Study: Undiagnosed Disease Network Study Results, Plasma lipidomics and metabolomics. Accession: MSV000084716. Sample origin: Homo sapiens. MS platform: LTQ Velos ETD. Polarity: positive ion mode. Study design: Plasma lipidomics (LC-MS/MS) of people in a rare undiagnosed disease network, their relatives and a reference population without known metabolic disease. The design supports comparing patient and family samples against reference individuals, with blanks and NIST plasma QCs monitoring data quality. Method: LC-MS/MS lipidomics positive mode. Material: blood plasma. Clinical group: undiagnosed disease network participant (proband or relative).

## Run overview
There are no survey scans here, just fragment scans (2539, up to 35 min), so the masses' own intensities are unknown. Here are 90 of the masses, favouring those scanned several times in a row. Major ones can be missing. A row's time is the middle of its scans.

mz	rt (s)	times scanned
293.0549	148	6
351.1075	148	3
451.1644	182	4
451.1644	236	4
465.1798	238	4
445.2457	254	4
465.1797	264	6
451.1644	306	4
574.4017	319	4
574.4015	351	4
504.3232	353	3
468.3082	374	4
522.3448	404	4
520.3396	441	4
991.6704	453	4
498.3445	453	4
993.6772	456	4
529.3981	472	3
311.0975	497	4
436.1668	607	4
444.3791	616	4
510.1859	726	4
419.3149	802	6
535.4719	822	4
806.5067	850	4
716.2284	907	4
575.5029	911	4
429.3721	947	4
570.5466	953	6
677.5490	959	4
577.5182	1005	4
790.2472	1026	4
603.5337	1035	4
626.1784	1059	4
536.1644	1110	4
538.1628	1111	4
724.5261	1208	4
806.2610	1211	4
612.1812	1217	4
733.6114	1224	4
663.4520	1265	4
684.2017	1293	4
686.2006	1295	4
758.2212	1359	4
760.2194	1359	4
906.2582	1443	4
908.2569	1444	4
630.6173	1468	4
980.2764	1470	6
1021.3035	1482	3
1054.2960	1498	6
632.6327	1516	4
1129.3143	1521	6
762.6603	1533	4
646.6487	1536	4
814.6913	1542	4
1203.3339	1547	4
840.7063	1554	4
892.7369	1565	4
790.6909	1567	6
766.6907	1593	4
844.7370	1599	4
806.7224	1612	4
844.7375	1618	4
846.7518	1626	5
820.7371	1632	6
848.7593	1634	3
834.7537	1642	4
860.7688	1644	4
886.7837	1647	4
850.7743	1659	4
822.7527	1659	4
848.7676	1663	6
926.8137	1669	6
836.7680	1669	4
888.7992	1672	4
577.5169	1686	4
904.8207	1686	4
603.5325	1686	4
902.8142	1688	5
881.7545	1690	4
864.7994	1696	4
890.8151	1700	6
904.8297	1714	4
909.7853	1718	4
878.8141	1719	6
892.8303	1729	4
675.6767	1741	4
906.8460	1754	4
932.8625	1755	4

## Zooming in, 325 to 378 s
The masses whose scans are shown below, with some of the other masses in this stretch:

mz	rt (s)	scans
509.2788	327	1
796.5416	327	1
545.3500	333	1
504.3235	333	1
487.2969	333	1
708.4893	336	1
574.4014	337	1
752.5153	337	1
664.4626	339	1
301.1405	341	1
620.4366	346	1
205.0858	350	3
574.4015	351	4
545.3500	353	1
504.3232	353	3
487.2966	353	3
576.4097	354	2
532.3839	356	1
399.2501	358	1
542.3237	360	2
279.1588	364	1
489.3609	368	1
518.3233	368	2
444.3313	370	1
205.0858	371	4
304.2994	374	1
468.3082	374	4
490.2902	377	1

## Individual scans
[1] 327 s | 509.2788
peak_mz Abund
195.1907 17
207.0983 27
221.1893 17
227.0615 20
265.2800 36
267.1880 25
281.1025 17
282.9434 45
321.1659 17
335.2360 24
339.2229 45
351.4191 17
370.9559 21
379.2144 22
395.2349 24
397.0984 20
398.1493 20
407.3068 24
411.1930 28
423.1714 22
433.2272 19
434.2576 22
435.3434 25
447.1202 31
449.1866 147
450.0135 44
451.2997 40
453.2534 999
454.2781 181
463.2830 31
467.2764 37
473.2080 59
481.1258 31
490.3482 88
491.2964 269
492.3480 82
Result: Best ion formula, uncertain: C29H43NaO4P+. Another ion of the same compound would help confirm this. Estimated probability 0.68.

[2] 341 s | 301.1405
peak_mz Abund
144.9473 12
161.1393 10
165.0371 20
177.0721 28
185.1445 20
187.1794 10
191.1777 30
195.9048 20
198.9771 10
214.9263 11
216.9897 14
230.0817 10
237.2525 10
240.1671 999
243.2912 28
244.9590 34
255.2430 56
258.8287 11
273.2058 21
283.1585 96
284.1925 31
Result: Ion formula C16H22NaO4+; adduct and structure open. Another ion of the same compound would help confirm this. Some main peaks are unassigned, so the spectrum may be mixed.

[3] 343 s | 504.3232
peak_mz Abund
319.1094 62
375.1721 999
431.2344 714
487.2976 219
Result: Best ion formula, uncertain: C29H47NO4P+. Estimated probability 0.59.
Chance of each structure for C29H43O4P [M+NH4]+:
- 0.47 CC(C)(C)c1cc2c(c(C(C)(C)C)c1)OP(=O)(O)Oc1c(cc(C(C)(C)C)cc1C(C)(C)C)C2
- 0.53 not listed
Peak formulas, by exact mass:
- m/z 319.1094 C17H20O4P+
- m/z 375.1721 C21H28O4P+
- m/z 431.2344 C25H36O4P+
- m/z 487.2976 C29H44O4P+

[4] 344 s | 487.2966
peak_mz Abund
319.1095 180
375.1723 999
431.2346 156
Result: [M+H]+ of C29H43O4P; best candidate, uncertain: CC(C)(C)c1cc2c(c(C(C)(C)C)c1)OP(=O)(O)Oc1c(cc(C(C)(C)C)cc1C(C)(C)C)C2. Estimated probability 0.53. Likely class: Organic phosphoric acids and derivatives.
Chance of each structure for C29H43O4P [M+H]+:
- 0.53 CC(C)(C)c1cc2c(c(C(C)(C)C)c1)OP(=O)(O)Oc1c(cc(C(C)(C)C)cc1C(C)(C)C)C2
- 0.04 CC(C)(C)c1ccc2c(C(C)(C)C)c1Cc1c(C(C)(C)C)ccc(c1C(C)(C)C)OP(=O)(O)O2
- 0.04 COP1(=O)Oc2c(cc(C(C)(C)C)cc2C(C)(C)C)-c2cc(C(C)(C)C)cc(C(C)(C)C)c2O1
- 0.04 CC(C)(C)c1cc2c(c(C(C)(C)C)c1)Cc1c(cc(C(C)(C)C)cc1C(C)(C)C)OP(=O)(O)O2
- 0.35 not listed
Peak formulas, by exact mass:
- m/z 319.1095 C17H20O4P+
- m/z 375.1723 C21H28O4P+
- m/z 431.2346 C25H36O4P+

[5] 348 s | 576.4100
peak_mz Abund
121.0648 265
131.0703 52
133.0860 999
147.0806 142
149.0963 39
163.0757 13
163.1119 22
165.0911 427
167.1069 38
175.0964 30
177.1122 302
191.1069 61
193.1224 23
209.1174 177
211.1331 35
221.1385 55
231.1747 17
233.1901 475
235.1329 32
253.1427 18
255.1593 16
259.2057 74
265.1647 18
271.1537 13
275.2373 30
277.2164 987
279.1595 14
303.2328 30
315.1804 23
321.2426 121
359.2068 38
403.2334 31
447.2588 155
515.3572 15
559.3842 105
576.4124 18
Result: [M+NH4]+ of C30H54O9; best candidate, uncertain: Anapoe-X-114, CC(C)(C)CC(C)(C)c1ccc(OCCOCCOCCOCCOCCOCCOCCOCCO)cc1. Estimated probability 0.61. Likely class: Benzene and substituted derivatives.
Chance of each structure for C30H54O9 [M+NH4]+:
- 0.61 Anapoe-X-114, CC(C)(C)CC(C)(C)c1ccc(OCCOCCOCCOCCOCCOCCOCCOCCO)cc1
- 0.39 not listed
Peak formulas, by exact mass:
- m/z 121.0648 C8H9O+
- m/z 131.0703 C6H11O3+
- m/z 133.0860 C6H13O3+
- m/z 147.0806 C10H11O+
- m/z 165.0911 C10H13O2+
- m/z 177.1122 C8H17O4+
- m/z 191.1069 C12H15O2+
- m/z 209.1174 C12H17O3+
- m/z 221.1385 C10H21O5+
- m/z 233.1901 C16H25O+
- m/z 259.2057 C18H27O+
- m/z 277.2164 C18H29O2+
- m/z 447.2588 C22H39O9+
- m/z 559.3842 C30H55O9+
- m/z 576.4124 C30H58NO9+ (precursor)

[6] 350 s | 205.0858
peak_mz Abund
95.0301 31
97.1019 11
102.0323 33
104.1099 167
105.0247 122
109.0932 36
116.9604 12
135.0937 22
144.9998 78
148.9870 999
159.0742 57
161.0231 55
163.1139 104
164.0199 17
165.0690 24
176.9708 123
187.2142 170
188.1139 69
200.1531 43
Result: Best ion formula, uncertain: C12H13O3+. This scan alone may not settle the call. Some main peaks are unassigned, so the spectrum may be mixed.

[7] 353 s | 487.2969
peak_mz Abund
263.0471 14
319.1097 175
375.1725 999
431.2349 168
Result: [M+H]+ of C29H43O4P; best candidate, uncertain: CC(C)(C)c1cc2c(c(C(C)(C)C)c1)OP(=O)(O)Oc1c(cc(C(C)(C)C)cc1C(C)(C)C)C2. Estimated probability 0.54.
Chance of each structure for C29H43O4P [M+H]+:
- 0.54 CC(C)(C)c1cc2c(c(C(C)(C)C)c1)OP(=O)(O)Oc1c(cc(C(C)(C)C)cc1C(C)(C)C)C2
- 0.04 CC(C)(C)c1ccc2c(C(C)(C)C)c1Cc1c(C(C)(C)C)ccc(c1C(C)(C)C)OP(=O)(O)O2
- 0.04 COP1(=O)Oc2c(cc(C(C)(C)C)cc2C(C)(C)C)-c2cc(C(C)(C)C)cc(C(C)(C)C)c2O1
- 0.04 CC(C)(C)c1cc2c(c(C(C)(C)C)c1)Cc1c(cc(C(C)(C)C)cc1C(C)(C)C)OP(=O)(O)O2
- 0.34 not listed
Peak formulas, by exact mass:
- m/z 319.1097 C17H20O4P+
- m/z 375.1725 C21H28O4P+
- m/z 431.2349 C25H36O4P+

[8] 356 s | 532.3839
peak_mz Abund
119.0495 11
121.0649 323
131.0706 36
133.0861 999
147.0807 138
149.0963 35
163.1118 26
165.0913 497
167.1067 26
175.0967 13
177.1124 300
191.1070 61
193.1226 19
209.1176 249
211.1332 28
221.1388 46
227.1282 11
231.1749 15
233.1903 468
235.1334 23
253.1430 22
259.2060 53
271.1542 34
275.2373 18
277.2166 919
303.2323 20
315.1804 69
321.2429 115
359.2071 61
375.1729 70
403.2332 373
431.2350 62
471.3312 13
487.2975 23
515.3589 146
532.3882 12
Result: Likely CC(C)(C)CC(C)(C)c1ccc(OCCOCCOCCOCCOCCOCCOCCO)cc1 (C28H50O8, [M+NH4]+). Estimated probability 0.73.
Chance of each structure for C28H50O8 [M+NH4]+:
- 0.73 CC(C)(C)CC(C)(C)c1ccc(OCCOCCOCCOCCOCCOCCOCCO)cc1
- 0.27 not listed
Peak formulas, by exact mass:
- m/z 121.0649 C8H9O+
- m/z 147.0807 C10H11O+
- m/z 165.0913 C10H13O2+
- m/z 191.1070 C12H15O2+
- m/z 209.1176 C12H17O3+
- m/z 233.1903 C16H25O+ (*CCOc1ccc(C(C)(C)CC(C)(C)C)cc1)
- m/z 259.2060 C18H27O+
- m/z 277.2166 C18H29O2+ (*CCOCCOc1ccc(C(C)(C)CC(C)(C)C)cc1)
- m/z 315.1804 C16H27O6+
- m/z 359.2071 C18H31O7+
- m/z 403.2332 C20H35O8+ (*c1ccc(OCCOCCOCCOCCOCCOCCOCCO)cc1)
- m/z 515.3589 C28H51O8+
- m/z 532.3882 C28H54NO8+ (precursor)

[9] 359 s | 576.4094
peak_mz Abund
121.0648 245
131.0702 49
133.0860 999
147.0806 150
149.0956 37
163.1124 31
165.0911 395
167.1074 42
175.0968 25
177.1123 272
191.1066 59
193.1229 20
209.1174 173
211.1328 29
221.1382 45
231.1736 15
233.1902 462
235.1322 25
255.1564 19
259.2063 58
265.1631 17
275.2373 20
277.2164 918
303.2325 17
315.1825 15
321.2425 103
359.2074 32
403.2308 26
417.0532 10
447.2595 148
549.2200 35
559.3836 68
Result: [M+NH4]+ of C30H54O9; best candidate, uncertain: Anapoe-X-114, CC(C)(C)CC(C)(C)c1ccc(OCCOCCOCCOCCOCCOCCOCCOCCO)cc1. Estimated probability 0.61. Likely class: Benzene and substituted derivatives.
Chance of each structure for C30H54O9 [M+NH4]+:
- 0.61 Anapoe-X-114, CC(C)(C)CC(C)(C)c1ccc(OCCOCCOCCOCCOCCOCCOCCOCCO)cc1
- 0.39 not listed
Peak formulas, by exact mass:
- m/z 121.0648 C8H9O+
- m/z 131.0702 C6H11O3+
- m/z 133.0860 C6H13O3+
- m/z 147.0806 C10H11O+
- m/z 165.0911 C10H13O2+
- m/z 167.1074 C10H15O2+
- m/z 177.1123 C8H17O4+
- m/z 191.1066 C12H15O2+
- m/z 209.1174 C12H17O3+
- m/z 221.1382 C10H21O5+
- m/z 233.1902 C16H25O+
- m/z 259.2063 C18H27O+
- m/z 277.2164 C18H29O2+
- m/z 447.2595 C22H39O9+
- m/z 559.3836 C30H55O9+

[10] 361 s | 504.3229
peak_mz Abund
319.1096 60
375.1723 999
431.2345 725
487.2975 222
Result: This mass peaks at the same time as that of scan 4, and the two masses fit one molecule, C29H43O4P, as [M+H]+ there and [M+NH4]+ here. That would make the ion C29H47NO4P+.
Chance of each structure for C29H43O4P [M+NH4]+:
- 0.47 CC(C)(C)c1cc2c(c(C(C)(C)C)c1)OP(=O)(O)Oc1c(cc(C(C)(C)C)cc1C(C)(C)C)C2
- 0.53 not listed
Peak formulas, by exact mass:
- m/z 319.1096 C17H20O4P+
- m/z 375.1723 C21H28O4P+
- m/z 431.2345 C25H36O4P+
- m/z 487.2975 C29H44O4P+

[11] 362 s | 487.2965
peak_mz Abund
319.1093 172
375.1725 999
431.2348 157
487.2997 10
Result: [M+H]+ of C29H43O4P; best candidate, uncertain: CC(C)(C)c1cc2c(c(C(C)(C)C)c1)OP(=O)(O)Oc1c(cc(C(C)(C)C)cc1C(C)(C)C)C2. Estimated probability 0.53.
Chance of each structure for C29H43O4P [M+H]+:
- 0.53 CC(C)(C)c1cc2c(c(C(C)(C)C)c1)OP(=O)(O)Oc1c(cc(C(C)(C)C)cc1C(C)(C)C)C2
- 0.04 CC(C)(C)c1ccc2c(C(C)(C)C)c1Cc1c(C(C)(C)C)ccc(c1C(C)(C)C)OP(=O)(O)O2
- 0.04 COP1(=O)Oc2c(cc(C(C)(C)C)cc2C(C)(C)C)-c2cc(C(C)(C)C)cc(C(C)(C)C)c2O1
- 0.04 CC(C)(C)c1cc2c(c(C(C)(C)C)c1)Cc1c(cc(C(C)(C)C)cc1C(C)(C)C)OP(=O)(O)O2
- 0.35 not listed
Peak formulas, by exact mass:
- m/z 319.1093 C17H20O4P+
- m/z 375.1725 C21H28O4P+
- m/z 431.2348 C25H36O4P+
- m/z 487.2997 C29H44O4P+ (precursor)

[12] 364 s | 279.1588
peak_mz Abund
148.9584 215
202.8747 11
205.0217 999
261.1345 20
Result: Best ion formula, uncertain: C16H23O4+. Some main peaks are unassigned, so the spectrum may be mixed.

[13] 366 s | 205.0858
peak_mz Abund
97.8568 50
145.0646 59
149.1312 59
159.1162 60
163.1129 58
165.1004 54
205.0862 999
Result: Best ion formula, uncertain: C12H13O3+. This scan alone may not settle the call.

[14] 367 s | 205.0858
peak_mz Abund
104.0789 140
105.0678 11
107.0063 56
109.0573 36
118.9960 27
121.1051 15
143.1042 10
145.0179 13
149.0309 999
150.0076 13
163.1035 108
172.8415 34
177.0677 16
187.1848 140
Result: Best ion formula, uncertain: C12H13O3+. This scan alone may not settle the call. Some main peaks are unassigned, so the spectrum may be mixed.

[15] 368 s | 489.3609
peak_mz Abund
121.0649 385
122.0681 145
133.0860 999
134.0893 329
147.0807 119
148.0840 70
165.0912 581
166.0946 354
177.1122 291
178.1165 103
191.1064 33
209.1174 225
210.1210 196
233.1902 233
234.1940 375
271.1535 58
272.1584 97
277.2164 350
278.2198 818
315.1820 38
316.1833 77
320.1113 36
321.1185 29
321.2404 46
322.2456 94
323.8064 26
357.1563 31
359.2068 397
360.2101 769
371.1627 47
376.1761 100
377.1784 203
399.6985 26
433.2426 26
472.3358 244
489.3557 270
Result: Ion formula C26H50NO7+; adduct and structure open. What was isolated is the M+1 isotope of that ion.

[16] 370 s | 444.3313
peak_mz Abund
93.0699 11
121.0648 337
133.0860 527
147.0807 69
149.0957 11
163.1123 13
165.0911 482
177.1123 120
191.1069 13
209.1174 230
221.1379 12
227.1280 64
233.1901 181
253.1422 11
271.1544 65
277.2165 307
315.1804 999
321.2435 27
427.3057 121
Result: Likely CC(C)(C)CC(C)(C)c1ccc(OCCOCCOCCOCCOCCO)cc1 (C24H42O6, [M+NH4]+). Estimated probability 0.71.
Chance of each structure for C24H42O6 [M+NH4]+:
- 0.71 CC(C)(C)CC(C)(C)c1ccc(OCCOCCOCCOCCOCCO)cc1
- 0.04 CCCCCC(C)(C)c1ccc(OCCOCCOCCOCCOCCO)cc1
- 0.25 not listed
Peak formulas, by exact mass:
- m/z 121.0648 C8H9O+
- m/z 147.0807 C10H11O+
- m/z 165.0911 C10H13O2+
- m/z 209.1174 C12H17O3+
- m/z 227.1280 C12H19O4+
- m/z 233.1901 C16H25O+ (*CCOc1ccc(C(C)(C)CC(C)(C)C)cc1)
- m/z 271.1544 C14H23O5+
- m/z 315.1804 C16H27O6+ (*c1ccc(OCCOCCOCCOCCOCCO)cc1)
- m/z 427.3057 C24H43O6+

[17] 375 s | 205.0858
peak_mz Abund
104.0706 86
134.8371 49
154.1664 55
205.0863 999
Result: Best ion formula, uncertain: C12H13O3+.

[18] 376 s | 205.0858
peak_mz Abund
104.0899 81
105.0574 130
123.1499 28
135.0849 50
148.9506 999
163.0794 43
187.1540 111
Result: Ion formula C12H13O3+; adduct and structure open. This scan alone may not settle the call. Some main peaks are unassigned, so the spectrum may be mixed.

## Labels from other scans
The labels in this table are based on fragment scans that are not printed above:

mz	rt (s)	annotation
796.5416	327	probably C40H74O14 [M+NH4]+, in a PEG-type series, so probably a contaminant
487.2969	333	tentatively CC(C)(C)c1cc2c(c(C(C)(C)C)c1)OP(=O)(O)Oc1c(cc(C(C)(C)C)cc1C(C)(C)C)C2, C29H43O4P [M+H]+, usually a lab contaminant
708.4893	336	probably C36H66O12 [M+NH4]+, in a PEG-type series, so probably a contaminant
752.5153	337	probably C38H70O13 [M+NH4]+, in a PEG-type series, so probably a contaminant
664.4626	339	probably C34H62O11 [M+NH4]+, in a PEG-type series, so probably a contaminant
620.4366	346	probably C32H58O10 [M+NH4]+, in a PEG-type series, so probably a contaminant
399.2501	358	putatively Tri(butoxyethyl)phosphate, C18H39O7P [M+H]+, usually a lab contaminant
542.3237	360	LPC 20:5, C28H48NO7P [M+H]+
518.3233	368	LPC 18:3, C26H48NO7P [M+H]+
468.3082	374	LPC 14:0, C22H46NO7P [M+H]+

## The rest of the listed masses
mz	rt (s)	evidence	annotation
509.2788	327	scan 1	tentatively C29H43NaO4P+
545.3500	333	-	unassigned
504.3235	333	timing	probably [M+NH4]+ of the molecule that gives 487.2969 (C29H43O4P), usually a lab contaminant
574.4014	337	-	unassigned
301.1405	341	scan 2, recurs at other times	probably C16H22NaO4+ (the spectrum may be mixed) (perhaps background, or a peak's tail)
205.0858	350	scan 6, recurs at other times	tentatively C12H13O3+ (the spectrum may be mixed) (perhaps background, or a peak's tail)
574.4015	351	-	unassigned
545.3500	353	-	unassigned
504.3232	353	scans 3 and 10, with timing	probably [M+NH4]+ of the molecule that gives 487.2966 (C29H43O4P), usually a lab contaminant
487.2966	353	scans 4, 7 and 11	tentatively CC(C)(C)c1cc2c(c(C(C)(C)C)c1)OP(=O)(O)Oc1c(cc(C(C)(C)C)cc1C(C)(C)C)C2, C29H43O4P [M+H]+, usually a lab contaminant
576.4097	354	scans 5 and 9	tentatively Anapoe-X-114, C30H54O9 [M+NH4]+, usually a lab contaminant
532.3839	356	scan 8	likely CC(C)(C)CC(C)(C)c1ccc(OCCOCCOCCOCCOCCOCCOCCO)cc1, C28H50O8 [M+NH4]+, usually a lab contaminant
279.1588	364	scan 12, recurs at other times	tentatively C16H23O4+ (the spectrum may be mixed) (perhaps background, or a peak's tail)
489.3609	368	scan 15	perhaps an isotope peak of C26H50NO7+
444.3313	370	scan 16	likely CC(C)(C)CC(C)(C)c1ccc(OCCOCCOCCOCCOCCO)cc1, C24H42O6 [M+NH4]+, usually a lab contaminant
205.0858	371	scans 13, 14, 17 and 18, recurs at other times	tentatively C12H13O3+ (perhaps background, or a peak's tail)
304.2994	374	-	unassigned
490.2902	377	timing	probably [M+Na]+ of the molecule that gives 468.3082 (LPC 14:0)

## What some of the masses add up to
- At 333 s, 2 masses probably come from one molecule, tentatively CC(C)(C)c1cc2c(c(C(C)(C)C)c1)OP(=O)(O)Oc1c(cc(C(C)(C)C)cc1C(C)(C)C)C2 (C29H43O4P), usually a lab contaminant: 487.2969 [M+H]+ and 504.3235 [M+NH4]+.
- At 353 s, 2 masses probably come from one molecule, tentatively CC(C)(C)c1cc2c(c(C(C)(C)C)c1)OP(=O)(O)Oc1c(cc(C(C)(C)C)cc1C(C)(C)C)C2 (C29H43O4P), usually a lab contaminant: 487.2966 [M+H]+ and 504.3232 [M+NH4]+.
- At 374 s, 2 masses probably come from one molecule, LPC 14:0 (C22H46NO7P): 468.3082 [M+H]+ and 490.2902 [M+Na]+.